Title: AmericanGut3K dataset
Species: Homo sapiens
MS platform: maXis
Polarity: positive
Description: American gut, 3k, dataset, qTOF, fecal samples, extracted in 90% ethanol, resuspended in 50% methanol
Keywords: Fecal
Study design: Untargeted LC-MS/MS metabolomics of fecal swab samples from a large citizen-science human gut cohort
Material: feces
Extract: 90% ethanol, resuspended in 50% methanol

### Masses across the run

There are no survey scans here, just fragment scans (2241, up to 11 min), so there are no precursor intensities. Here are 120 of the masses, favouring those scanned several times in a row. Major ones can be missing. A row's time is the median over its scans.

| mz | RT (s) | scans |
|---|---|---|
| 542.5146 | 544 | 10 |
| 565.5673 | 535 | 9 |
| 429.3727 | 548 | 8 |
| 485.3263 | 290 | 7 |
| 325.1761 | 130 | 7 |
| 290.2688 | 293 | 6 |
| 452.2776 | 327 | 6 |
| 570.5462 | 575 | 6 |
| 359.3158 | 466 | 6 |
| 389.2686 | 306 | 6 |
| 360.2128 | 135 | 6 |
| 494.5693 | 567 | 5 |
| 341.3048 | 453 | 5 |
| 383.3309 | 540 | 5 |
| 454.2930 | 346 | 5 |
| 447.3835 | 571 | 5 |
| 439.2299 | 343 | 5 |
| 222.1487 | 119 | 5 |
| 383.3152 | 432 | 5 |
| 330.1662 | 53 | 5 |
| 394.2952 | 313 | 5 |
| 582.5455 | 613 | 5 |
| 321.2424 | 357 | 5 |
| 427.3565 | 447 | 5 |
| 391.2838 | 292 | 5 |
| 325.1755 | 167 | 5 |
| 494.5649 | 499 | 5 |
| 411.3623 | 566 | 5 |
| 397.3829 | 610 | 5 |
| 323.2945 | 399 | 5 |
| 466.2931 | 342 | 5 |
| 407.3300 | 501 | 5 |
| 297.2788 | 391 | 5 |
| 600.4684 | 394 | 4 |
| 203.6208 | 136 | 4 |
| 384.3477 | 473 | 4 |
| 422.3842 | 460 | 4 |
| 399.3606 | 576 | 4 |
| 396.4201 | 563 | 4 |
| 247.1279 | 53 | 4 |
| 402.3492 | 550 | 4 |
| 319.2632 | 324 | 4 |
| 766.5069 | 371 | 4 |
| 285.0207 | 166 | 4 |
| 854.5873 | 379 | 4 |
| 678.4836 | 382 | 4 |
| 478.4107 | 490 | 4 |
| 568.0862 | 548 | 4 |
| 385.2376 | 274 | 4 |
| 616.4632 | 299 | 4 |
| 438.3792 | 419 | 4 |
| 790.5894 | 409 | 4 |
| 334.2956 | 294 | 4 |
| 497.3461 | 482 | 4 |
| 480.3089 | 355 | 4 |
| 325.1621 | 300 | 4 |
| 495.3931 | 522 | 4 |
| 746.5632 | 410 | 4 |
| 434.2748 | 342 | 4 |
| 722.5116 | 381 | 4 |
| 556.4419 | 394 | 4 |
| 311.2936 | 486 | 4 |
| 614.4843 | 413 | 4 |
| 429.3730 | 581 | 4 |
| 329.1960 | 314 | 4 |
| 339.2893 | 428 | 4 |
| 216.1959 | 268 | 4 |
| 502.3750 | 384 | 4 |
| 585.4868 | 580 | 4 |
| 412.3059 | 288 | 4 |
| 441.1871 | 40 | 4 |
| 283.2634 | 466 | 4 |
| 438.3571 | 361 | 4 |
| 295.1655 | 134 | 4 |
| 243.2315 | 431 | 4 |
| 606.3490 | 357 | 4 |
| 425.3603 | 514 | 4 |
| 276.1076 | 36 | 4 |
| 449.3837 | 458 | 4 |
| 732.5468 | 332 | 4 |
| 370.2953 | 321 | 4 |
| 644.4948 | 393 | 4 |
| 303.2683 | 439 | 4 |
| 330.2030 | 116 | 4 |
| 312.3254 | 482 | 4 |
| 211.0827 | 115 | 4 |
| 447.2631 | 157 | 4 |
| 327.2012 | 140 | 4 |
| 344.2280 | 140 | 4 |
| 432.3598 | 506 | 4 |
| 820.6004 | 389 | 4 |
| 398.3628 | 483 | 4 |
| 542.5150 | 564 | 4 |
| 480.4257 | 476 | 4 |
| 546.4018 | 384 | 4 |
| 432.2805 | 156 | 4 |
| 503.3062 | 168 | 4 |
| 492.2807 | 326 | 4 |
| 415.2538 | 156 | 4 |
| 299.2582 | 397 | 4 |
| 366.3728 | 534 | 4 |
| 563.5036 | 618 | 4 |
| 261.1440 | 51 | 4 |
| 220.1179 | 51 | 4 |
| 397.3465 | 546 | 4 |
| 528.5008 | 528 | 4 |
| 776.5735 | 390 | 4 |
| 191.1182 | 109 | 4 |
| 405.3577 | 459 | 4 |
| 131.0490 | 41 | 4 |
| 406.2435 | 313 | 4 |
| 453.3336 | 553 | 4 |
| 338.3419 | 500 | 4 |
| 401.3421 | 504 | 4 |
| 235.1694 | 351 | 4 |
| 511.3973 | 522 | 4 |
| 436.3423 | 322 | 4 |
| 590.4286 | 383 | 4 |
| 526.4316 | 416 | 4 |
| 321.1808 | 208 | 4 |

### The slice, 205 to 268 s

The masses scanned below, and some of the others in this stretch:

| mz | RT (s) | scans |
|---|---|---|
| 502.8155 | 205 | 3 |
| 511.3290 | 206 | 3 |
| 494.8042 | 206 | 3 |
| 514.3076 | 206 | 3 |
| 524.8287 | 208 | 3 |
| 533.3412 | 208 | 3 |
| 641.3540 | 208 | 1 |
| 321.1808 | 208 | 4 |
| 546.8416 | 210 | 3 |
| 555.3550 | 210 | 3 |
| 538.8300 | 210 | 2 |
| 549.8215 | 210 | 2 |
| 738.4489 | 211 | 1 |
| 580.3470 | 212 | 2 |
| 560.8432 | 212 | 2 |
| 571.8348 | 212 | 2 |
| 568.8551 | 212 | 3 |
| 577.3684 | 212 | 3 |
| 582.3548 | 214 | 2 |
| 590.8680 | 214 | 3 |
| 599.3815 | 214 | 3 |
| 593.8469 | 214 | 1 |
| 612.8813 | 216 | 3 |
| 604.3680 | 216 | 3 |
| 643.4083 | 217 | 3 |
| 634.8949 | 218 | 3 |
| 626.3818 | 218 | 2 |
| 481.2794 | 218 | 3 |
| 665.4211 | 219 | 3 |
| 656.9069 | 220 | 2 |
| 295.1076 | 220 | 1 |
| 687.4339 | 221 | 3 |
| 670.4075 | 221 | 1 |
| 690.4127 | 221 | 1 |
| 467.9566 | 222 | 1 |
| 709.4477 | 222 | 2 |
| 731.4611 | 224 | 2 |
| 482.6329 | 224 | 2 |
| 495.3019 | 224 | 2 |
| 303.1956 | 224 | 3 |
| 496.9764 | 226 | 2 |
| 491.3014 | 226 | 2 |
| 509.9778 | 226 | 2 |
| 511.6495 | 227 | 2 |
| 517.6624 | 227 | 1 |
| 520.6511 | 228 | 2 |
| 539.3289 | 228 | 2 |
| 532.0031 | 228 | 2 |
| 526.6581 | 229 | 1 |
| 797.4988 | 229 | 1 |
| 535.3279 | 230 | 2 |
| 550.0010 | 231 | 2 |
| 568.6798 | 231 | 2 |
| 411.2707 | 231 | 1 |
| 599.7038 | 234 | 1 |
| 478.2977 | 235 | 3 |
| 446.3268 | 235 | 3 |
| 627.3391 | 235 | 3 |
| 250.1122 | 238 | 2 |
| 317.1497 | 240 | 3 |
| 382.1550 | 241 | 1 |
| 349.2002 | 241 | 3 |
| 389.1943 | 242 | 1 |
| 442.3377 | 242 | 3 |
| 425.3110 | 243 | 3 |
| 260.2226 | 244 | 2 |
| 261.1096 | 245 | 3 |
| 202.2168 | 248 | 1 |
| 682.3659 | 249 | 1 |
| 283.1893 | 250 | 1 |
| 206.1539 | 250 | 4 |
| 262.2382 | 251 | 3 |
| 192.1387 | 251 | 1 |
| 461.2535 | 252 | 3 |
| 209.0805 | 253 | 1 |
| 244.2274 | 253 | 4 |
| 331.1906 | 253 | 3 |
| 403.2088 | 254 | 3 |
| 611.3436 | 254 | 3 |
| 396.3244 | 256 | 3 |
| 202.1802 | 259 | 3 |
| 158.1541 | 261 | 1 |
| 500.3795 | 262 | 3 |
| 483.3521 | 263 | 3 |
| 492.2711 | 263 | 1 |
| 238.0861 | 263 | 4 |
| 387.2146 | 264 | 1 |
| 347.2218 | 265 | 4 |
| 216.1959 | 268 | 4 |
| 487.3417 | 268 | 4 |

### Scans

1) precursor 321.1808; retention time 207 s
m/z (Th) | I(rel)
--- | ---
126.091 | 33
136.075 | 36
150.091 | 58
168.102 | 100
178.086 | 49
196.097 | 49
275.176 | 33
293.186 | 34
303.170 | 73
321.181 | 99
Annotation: Composition C17H25N2O4+; not identified further.
Peaks: m/z 321.181 C17H25N2O4+ (precursor) | m/z 303.170 C17H23N2O3+ loss of H2O | m/z 196.097 C10H14NO3+ | m/z 178.086 C10H12NO2+ | m/z 168.102 C9H14NO2+ | m/z 150.091 C9H12NO+ | m/z 136.075 C8H10NO+ | m/z 126.091 C7H12NO+

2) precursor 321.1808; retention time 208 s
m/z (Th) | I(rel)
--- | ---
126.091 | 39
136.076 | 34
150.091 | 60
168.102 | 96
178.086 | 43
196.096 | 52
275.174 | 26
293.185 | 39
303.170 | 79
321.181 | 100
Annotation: Composition C17H25N2O4+; not identified further.
Peaks: m/z 321.181 C17H25N2O4+ (precursor) | m/z 303.170 C17H23N2O3+ loss of H2O | m/z 293.185 C16H25N2O3+ loss of CO | m/z 275.174 C16H23N2O2+ loss of CH2O2 | m/z 196.096 C10H14NO3+ | m/z 178.086 C10H12NO2+ | m/z 168.102 C9H14NO2+ | m/z 150.091 C9H12NO+ | m/z 136.076 C8H10NO+ | m/z 126.091 C7H12NO+

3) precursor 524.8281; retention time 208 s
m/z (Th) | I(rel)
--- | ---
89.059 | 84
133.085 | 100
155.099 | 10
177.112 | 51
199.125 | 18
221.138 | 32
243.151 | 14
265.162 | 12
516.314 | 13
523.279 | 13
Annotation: By mass alone: 133.085 C6H13O3+, 89.059 C4H9O2+. Possible markers: 133.085 (polyethylene glycol unit), 89.059 (polyethylene glycol unit). No confident formula. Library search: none.

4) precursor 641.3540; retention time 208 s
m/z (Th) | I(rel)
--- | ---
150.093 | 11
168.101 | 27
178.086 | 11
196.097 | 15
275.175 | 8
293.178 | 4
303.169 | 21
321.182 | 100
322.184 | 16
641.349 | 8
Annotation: Ion formula probably C34H49N4O8+. Another ion of the same compound would help confirm this.

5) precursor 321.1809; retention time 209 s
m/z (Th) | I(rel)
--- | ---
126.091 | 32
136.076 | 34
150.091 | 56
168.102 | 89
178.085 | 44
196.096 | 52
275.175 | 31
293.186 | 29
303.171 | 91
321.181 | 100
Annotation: Composition C17H25N2O4+; not identified further.
Peaks: m/z 321.181 C17H25N2O4+ (precursor) | m/z 303.171 C17H23N2O3+ loss of H2O | m/z 293.186 C16H25N2O3+ loss of CO | m/z 275.175 C16H23N2O2+ loss of CH2O2 | m/z 196.096 C10H14NO3+ | m/z 178.085 C10H12NO2+ | m/z 168.102 C9H14NO2+ | m/z 150.091 C9H12NO+ | m/z 136.076 C8H10NO+ | m/z 126.091 C7H12NO+

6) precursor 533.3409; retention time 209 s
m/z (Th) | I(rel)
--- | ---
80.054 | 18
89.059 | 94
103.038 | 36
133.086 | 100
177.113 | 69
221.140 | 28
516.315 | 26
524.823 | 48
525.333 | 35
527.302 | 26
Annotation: By mass alone: 133.086 C6H13O3+, 89.059 C4H9O2+. Possible markers: 133.086 (polyethylene glycol unit), 89.059 (polyethylene glycol unit). No confident formula. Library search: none.

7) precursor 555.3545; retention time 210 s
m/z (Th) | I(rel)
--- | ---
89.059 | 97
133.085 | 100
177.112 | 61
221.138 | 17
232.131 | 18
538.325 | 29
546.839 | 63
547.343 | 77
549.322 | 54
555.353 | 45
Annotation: By mass alone: 133.085 C6H13O3+, 89.059 C4H9O2+. Possible markers: 133.085 (polyethylene glycol unit), 89.059 (polyethylene glycol unit). No confident formula. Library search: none.

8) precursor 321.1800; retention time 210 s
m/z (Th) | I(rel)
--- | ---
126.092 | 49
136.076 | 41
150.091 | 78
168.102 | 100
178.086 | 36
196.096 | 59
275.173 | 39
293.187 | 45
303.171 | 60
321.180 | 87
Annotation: Ion C17H25N2O4+, likely [M+H]+ of C17H24N2O4; structure open.
Peaks: m/z 321.180 C17H25N2O4+ (precursor) | m/z 196.096 C10H14NO3+ | m/z 178.086 C10H12NO2+ | m/z 168.102 C9H14NO2+ | m/z 150.091 C9H12NO+ | m/z 136.076 C8H10NO+ | m/z 126.092 C7H12NO+

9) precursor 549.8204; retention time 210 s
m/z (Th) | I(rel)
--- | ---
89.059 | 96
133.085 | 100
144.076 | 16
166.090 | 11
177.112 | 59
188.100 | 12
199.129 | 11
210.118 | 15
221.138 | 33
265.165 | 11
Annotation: By mass alone: 144.076 C5H10N3O2+, 133.085 C6H13O3+, 89.059 C4H9O2+. Possible markers: 133.085 (polyethylene glycol unit), 89.059 (polyethylene glycol unit). No confident formula. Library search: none.

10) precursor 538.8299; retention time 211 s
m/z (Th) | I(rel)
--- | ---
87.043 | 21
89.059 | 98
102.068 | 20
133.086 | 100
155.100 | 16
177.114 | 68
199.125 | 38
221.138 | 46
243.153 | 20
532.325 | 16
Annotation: By mass alone: 133.086 C6H13O3+, 89.059 C4H9O2+, 87.043 C4H7O2+. Possible markers: 133.086 (polyethylene glycol unit), 89.059 (polyethylene glycol unit). No confident formula. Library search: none.

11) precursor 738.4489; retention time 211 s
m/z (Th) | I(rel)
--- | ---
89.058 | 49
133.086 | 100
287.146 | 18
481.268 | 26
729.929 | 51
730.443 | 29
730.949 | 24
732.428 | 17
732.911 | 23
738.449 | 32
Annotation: Ion formula probably C32H68NO17+. The call may need more than this one scan. Some main peaks are unassigned, so the spectrum may be mixed.

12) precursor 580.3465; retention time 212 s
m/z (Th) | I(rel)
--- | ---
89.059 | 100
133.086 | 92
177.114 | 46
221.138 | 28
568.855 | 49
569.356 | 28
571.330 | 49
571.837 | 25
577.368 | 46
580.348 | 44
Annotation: By mass alone: 133.086 C6H13O3+, 89.059 C4H9O2+. Possible markers: 133.086 (polyethylene glycol unit), 89.059 (polyethylene glycol unit). No confident formula. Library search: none.

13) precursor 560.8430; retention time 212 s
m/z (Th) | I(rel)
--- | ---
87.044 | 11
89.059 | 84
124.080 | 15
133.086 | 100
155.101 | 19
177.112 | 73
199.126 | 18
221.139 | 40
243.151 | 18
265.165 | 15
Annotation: By mass alone: 133.086 C6H13O3+, 89.059 C4H9O2+, 87.044 C4H7O2+. Possible markers: 133.086 (polyethylene glycol unit), 89.059 (polyethylene glycol unit). No confident formula. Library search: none.

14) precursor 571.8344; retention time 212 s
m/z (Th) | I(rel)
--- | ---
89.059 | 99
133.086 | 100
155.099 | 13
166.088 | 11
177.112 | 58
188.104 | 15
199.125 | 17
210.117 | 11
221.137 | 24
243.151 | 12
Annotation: By mass alone: 133.086 C6H13O3+, 89.059 C4H9O2+. Possible markers: 133.086 (polyethylene glycol unit), 89.059 (polyethylene glycol unit). No confident formula. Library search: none.

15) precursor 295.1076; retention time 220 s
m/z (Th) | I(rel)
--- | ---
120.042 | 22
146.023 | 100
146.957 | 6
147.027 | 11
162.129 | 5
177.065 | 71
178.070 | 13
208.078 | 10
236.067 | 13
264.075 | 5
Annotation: Ion formula probably C17H15N2O3+. Another ion of the same compound would help confirm this.
Peaks: m/z 177.065 C9H9N2O2+

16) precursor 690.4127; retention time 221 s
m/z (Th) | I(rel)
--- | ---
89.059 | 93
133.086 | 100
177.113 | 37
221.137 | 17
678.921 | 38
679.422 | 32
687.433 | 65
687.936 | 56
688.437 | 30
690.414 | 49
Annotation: By mass alone: 133.086 C6H13O3+. Possible markers: 133.086 (polyethylene glycol unit). No confident formula. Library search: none.

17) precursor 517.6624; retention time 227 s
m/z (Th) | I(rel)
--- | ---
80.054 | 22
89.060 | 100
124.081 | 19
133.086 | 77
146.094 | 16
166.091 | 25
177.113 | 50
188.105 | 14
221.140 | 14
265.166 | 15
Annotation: By mass alone: 133.086 C6H13O3+, 89.060 C4H9O2+. Possible markers: 133.086 (polyethylene glycol unit), 89.060 (polyethylene glycol unit). No confident formula. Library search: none.

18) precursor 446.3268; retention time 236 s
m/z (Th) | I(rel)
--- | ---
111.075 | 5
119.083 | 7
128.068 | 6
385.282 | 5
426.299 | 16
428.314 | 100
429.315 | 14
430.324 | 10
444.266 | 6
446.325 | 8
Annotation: Composition C27H44NO4+; not identified further.
Peaks: m/z 446.325 C27H44NO4+ (precursor) | m/z 428.314 C27H42NO3+ loss of H2O

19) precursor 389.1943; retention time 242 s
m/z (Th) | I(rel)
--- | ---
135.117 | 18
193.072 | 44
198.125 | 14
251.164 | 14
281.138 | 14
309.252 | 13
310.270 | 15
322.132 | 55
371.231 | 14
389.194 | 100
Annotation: By mass alone: 135.117 C10H15+. No confident formula. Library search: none.

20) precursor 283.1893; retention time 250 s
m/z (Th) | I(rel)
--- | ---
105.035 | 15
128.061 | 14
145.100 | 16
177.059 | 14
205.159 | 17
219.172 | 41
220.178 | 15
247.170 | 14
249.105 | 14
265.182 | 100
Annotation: Mass differences fit CH2O2 + H2O to 219.172. No confident formula. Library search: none.

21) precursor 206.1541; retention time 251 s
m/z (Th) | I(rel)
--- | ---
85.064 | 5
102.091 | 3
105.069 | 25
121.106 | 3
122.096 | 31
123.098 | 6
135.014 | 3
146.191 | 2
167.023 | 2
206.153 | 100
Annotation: Ion C13H20NO+, likely [M+H]+ of C13H19NO; structure open. Class: Fatty Acyls.
Peaks: m/z 206.153 C13H20NO+ (precursor) | m/z 122.096 C8H12N+ loss of C5H8O | m/z 105.069 C8H9+ | m/z 102.091 C5H12NO+ | m/z 85.064 C5H9O+
Ranked candidates for C13H19NO [M+H]+: 0.19 N-(2-phenylethyl)pentanamide, CCCCC(=O)NCCc1ccccc1 | 0.19 3-methyl-n-(2-phenylethyl)butanamide, CC(C)CC(=O)NCCc1ccccc1 | 0.03 2-Methylbutyric acid 2-phenylethylamide, CCC(C)C(=O)NCCc1ccccc1 | 0.59 other

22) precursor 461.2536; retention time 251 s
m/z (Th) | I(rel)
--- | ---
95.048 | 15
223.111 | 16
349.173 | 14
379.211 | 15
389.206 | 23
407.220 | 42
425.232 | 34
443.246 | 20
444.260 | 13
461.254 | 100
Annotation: Mass differences fit 2 H2O to 425.232, 3 H2O to 407.220. No confident formula. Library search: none.

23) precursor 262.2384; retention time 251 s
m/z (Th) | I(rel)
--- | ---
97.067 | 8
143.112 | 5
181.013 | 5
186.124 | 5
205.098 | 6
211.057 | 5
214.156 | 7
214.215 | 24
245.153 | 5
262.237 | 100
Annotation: Ion formula probably C14H32NO3+. This scan alone may not settle the call.

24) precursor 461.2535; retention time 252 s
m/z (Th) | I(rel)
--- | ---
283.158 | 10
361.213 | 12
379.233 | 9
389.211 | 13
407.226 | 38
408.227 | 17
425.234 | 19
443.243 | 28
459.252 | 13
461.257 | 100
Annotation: Mass differences fit H2O to 443.243. No confident formula. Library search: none.

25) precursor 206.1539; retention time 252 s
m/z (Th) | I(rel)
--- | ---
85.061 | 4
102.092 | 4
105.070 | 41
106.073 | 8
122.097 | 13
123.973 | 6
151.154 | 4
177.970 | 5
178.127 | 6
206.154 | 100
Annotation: Ion C13H20NO+, likely [M+H]+ of C13H19NO; structure open.
Peaks: m/z 206.154 C13H20NO+ (precursor) | m/z 122.097 C8H12N+ loss of C5H8O | m/z 105.070 C8H9+ | m/z 102.092 C5H12NO+
Ranked candidates for C13H19NO [M+H]+: 0.35 3-methyl-n-(2-phenylethyl)butanamide, CC(C)CC(=O)NCCc1ccccc1 | 0.19 N-(2-phenylethyl)pentanamide, CCCCC(=O)NCCc1ccccc1 | 0.46 other

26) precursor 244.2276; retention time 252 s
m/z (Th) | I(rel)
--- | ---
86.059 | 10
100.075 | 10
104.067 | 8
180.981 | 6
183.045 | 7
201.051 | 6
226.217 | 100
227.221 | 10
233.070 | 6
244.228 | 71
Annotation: Composition C14H30NO2+; not identified further. This scan alone may not settle the call.

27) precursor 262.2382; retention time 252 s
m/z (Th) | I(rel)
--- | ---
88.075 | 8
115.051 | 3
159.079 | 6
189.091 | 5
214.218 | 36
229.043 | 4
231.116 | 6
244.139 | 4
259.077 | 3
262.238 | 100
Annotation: Ion formula probably C14H32NO3+. This scan alone may not settle the call.

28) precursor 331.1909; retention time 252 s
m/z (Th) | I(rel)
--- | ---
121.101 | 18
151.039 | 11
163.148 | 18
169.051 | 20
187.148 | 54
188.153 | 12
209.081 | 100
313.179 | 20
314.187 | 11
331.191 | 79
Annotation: Composition C20H27O4+; not identified further.
Peaks: m/z 331.191 C20H27O4+ (precursor) | m/z 314.187 C20H26O3+• | m/z 313.179 C20H25O3+ loss of H2O | m/z 209.081 C11H13O4+ | m/z 187.148 C14H19+ | m/z 163.148 C12H19+ | m/z 151.039 C8H7O3+ | m/z 121.101 C9H13+

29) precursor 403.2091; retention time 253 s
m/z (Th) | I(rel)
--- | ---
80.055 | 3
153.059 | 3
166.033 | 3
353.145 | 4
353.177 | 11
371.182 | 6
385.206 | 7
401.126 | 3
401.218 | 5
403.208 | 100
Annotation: Ion formula probably C21H32NaO6+.

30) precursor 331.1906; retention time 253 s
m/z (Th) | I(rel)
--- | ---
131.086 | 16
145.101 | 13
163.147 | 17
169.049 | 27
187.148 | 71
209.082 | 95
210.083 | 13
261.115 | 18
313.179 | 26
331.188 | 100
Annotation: Composition C20H27O4+; not identified further. This scan alone may not settle the call.

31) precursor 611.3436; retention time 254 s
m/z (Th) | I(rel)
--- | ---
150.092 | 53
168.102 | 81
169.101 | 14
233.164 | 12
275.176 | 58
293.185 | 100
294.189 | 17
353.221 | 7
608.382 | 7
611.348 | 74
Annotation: By mass alone: 169.101 C13H13+, 168.102 C9H14NO2+. No confident formula. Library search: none.

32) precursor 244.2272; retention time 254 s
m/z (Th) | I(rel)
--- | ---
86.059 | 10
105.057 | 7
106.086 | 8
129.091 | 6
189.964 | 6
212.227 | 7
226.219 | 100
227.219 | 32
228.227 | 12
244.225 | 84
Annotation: By mass alone: 129.091 C7H13O2+, 106.086 C4H12NO2+. No confident formula. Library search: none.

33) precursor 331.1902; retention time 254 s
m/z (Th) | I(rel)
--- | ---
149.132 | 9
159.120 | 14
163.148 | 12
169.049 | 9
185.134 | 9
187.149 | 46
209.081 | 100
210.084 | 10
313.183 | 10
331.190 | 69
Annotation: Ion C20H27O4+, likely [M+H]+ of C20H26O4; structure open.
Peaks: m/z 331.190 C20H27O4+ (precursor) | m/z 209.081 C11H13O4+ | m/z 169.049 C8H9O4+ | m/z 163.148 C12H19+ | m/z 149.132 C11H17+

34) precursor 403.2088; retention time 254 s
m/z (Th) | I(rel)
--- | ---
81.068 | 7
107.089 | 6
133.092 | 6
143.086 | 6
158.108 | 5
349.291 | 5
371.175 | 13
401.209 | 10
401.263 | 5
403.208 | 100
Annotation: Ion formula probably C21H32NaO6+.

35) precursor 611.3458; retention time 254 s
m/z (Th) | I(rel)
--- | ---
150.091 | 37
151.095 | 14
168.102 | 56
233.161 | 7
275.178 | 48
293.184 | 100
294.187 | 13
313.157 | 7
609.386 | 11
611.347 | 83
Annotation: By mass alone: 168.102 C9H14NO2+, 150.091 C9H12NO+. No confident formula. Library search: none.

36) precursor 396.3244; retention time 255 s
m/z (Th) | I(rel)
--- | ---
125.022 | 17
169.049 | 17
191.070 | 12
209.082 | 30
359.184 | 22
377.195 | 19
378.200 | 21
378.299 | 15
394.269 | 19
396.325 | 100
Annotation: By mass alone: 169.049 C8H9O4+, 125.022 C6H5O3+. No confident formula. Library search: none.

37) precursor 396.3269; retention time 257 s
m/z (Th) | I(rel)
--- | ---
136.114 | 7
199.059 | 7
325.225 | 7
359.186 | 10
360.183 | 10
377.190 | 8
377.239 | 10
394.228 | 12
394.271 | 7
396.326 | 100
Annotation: Composition C27H42NO+; not identified further. This scan alone may not settle the call.

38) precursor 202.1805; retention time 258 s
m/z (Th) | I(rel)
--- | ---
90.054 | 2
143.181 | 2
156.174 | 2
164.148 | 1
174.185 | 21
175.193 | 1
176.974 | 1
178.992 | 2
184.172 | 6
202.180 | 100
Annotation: Ion C11H24NO2+, likely [M+H]+ of C11H23NO2; structure open. This scan alone may not settle the call.
Peaks: m/z 202.180 C11H24NO2+ (precursor) | m/z 174.185 C10H24NO+ loss of CO | m/z 156.174 C10H22N+ loss of CH2O2 | m/z 90.054 C3H8NO2+
Ranked candidates for C11H23NO2 [M+H]+: 0.16 CCCCCCCCN(C=O)CCO (in silico) | 0.84 other

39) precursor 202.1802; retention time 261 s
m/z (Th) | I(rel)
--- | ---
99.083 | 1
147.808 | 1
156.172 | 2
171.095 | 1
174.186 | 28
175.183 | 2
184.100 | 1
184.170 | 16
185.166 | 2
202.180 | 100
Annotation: Ion C11H24NO2+, likely [M+H]+ of C11H23NO2; structure open. This scan alone may not settle the call.
Peaks: m/z 202.180 C11H24NO2+ (precursor) | m/z 174.186 C10H24NO+ loss of CO

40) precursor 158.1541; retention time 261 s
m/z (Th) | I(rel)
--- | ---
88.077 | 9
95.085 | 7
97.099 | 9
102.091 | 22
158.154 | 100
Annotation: Ion C9H20NO+, likely [M+H]+ of C9H19NO; structure open.
Peaks: m/z 158.154 C9H20NO+ (precursor) | m/z 102.091 C5H12NO+ loss of C4H8 | m/z 95.085 C7H11+
Ranked candidates for C9H19NO [M+H]+: 0.15 Nonanamide, CCCCCCCCC(N)=O | 0.85 other

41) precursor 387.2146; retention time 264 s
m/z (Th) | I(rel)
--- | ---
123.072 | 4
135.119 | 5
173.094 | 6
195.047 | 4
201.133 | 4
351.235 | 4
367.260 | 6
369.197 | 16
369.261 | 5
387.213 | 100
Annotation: Ion formula probably C21H32NaO5+.

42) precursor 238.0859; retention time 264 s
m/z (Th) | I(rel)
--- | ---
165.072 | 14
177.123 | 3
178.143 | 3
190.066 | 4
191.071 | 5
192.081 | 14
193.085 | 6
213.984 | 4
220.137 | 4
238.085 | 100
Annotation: Ion C15H12NO2+, likely [M+H]+ of C15H11NO2; structure open.

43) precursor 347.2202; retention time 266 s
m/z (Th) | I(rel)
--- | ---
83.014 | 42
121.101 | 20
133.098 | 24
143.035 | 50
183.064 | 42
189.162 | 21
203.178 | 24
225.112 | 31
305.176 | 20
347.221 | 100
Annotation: By mass alone: 121.101 C9H13+. No confident formula. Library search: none.

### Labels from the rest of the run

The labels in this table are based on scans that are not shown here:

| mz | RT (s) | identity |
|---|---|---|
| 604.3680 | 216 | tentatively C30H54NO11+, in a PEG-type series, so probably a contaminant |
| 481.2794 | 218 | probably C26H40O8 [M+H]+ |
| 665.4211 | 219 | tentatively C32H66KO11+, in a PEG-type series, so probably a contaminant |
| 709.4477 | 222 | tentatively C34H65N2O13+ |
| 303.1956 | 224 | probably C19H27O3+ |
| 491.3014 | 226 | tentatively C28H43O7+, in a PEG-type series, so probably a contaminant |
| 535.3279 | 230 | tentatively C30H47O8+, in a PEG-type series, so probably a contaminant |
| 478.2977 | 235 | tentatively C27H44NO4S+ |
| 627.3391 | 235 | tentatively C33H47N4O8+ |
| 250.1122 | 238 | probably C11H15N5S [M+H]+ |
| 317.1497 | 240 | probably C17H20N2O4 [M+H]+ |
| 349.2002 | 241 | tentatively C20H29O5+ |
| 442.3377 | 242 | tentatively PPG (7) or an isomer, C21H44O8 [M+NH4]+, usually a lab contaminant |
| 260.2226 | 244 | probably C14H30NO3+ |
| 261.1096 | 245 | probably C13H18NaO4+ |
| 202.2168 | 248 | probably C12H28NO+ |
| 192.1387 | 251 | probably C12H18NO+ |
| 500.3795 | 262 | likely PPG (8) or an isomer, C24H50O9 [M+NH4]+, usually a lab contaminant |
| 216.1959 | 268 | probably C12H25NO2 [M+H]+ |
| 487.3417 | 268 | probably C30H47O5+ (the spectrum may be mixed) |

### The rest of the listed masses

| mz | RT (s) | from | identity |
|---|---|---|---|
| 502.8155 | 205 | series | likely a PEG-type polymer or detergent, one of a series 44.026 Da apart in neutral mass |
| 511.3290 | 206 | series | likely a PEG-type polymer or detergent, one of a series 44.026 Da apart in neutral mass |
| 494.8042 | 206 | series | likely a PEG-type polymer or detergent, one of a series 44.026 Da apart in neutral mass |
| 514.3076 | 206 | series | likely a PEG-type polymer or detergent, one of a series 44.026 Da apart in neutral mass |
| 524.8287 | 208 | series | likely a PEG-type polymer or detergent, one of a series 44.026 Da apart in neutral mass |
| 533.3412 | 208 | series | likely a PEG-type polymer or detergent, one of a series 44.026 Da apart in neutral mass |
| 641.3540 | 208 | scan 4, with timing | probably [2M+H]+ of the molecule that gives 321.1808 (C17H24N2O4) |
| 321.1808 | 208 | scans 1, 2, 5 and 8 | probably C17H24N2O4 [M+H]+ |
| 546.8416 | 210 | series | likely a PEG-type polymer or detergent, one of a series 44.026 Da apart in neutral mass |
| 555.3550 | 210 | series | likely a PEG-type polymer or detergent, one of a series 44.026 Da apart in neutral mass |
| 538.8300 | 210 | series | likely a PEG-type polymer or detergent, one of a series 44.026 Da apart in neutral mass |
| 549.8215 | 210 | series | likely a PEG-type polymer or detergent, one of a series 44.026 Da apart in neutral mass |
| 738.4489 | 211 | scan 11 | tentatively C32H68NO17+ (the spectrum may be mixed) |
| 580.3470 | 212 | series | likely a PEG-type polymer or detergent, one of a series 44.026 Da apart in neutral mass |
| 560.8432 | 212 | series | likely a PEG-type polymer or detergent, one of a series 44.026 Da apart in neutral mass |
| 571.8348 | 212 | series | likely a PEG-type polymer or detergent, one of a series 44.026 Da apart in neutral mass |
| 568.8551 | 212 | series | likely a PEG-type polymer or detergent, one of a series 44.026 Da apart in neutral mass |
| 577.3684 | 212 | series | likely a PEG-type polymer or detergent, one of a series 44.026 Da apart in neutral mass |
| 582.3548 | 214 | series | likely a PEG-type polymer or detergent, one of a series 44.026 Da apart in neutral mass |
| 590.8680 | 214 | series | likely a PEG-type polymer or detergent, one of a series 44.026 Da apart in neutral mass |
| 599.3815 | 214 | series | likely a PEG-type polymer or detergent, one of a series 44.026 Da apart in neutral mass |
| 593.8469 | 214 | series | likely a PEG-type polymer or detergent, one of a series 44.026 Da apart in neutral mass |
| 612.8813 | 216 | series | likely a PEG-type polymer or detergent, one of a series 44.026 Da apart in neutral mass |
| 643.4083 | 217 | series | likely a PEG-type polymer or detergent, one of a series 44.026 Da apart in neutral mass |
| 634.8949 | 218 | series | likely a PEG-type polymer or detergent, one of a series 44.026 Da apart in neutral mass |
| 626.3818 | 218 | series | likely a PEG-type polymer or detergent, one of a series 44.026 Da apart in neutral mass |
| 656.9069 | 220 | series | likely a PEG-type polymer or detergent, one of a series 44.026 Da apart in neutral mass |
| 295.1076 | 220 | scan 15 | tentatively C17H15N2O3+ |
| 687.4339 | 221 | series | likely a PEG-type polymer or detergent, one of a series 44.026 Da apart in neutral mass |
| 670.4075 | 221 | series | likely a PEG-type polymer or detergent, one of a series 44.026 Da apart in neutral mass |
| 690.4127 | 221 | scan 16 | unknown |
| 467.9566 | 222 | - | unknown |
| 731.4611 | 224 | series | likely a PEG-type polymer or detergent, one of a series 44.026 Da apart in neutral mass |
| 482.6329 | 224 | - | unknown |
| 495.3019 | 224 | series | likely a PEG-type polymer or detergent, one of a series 44.026 Da apart in neutral mass |
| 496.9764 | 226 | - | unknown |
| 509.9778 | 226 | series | likely a PEG-type polymer or detergent, one of a series 44.026 Da apart in neutral mass |
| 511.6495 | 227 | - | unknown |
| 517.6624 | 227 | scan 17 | unknown |
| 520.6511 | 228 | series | likely a PEG-type polymer or detergent, one of a series 44.026 Da apart in neutral mass |
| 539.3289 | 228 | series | likely a PEG-type polymer or detergent, one of a series 44.026 Da apart in neutral mass |
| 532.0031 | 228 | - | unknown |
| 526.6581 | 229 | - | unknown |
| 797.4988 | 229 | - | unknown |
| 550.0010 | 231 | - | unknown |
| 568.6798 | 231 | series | likely a PEG-type polymer or detergent, one of a series 44.026 Da apart in neutral mass |
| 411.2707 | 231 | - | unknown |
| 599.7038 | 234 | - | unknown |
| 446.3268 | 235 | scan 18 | C27H44NO4+ |
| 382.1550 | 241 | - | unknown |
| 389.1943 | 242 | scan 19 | unknown |
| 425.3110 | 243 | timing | probably [M+H]+ of the molecule that gives 442.3377 (tentatively PPG (7) or an isomer), usually a lab contaminant |
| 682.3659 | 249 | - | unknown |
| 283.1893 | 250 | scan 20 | unknown |
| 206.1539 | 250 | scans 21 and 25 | probably C13H19NO [M+H]+ |
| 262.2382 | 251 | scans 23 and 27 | tentatively C14H32NO3+ |
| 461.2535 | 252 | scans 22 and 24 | unknown |
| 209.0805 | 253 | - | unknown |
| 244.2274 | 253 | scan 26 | probably C14H30NO2+ |
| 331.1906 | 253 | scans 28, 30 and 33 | probably C20H26O4 [M+H]+ |
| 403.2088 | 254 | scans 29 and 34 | tentatively C21H32NaO6+ |
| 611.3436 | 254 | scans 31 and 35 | unknown |
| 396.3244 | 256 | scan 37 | probably C27H42NO+ |
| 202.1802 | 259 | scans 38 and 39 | probably C11H23NO2 [M+H]+ |
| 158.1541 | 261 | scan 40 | probably C9H19NO [M+H]+ |
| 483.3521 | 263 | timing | probably [M+H]+ of the molecule that gives 500.3795 (likely PPG (8) or an isomer), usually a lab contaminant |
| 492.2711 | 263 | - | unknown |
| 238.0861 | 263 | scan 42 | probably C15H11NO2 [M+H]+ |
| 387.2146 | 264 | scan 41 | tentatively C21H32NaO5+ |
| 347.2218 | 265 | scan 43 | unknown |

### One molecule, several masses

- At 208 s, 2 masses probably come from one molecule, C17H24N2O4: 321.1808 [M+H]+ and 641.3540 [2M+H]+.
- At 242 s, 2 masses probably come from one molecule, tentatively PPG (7) or an isomer (C21H44O8), usually a lab contaminant: 442.3377 [M+NH4]+ and 425.3110 [M+H]+.
- At 262 s, 2 masses probably come from one molecule, likely PPG (8) or an isomer (C24H50O9), usually a lab contaminant: 500.3795 [M+NH4]+ and 483.3521 [M+H]+.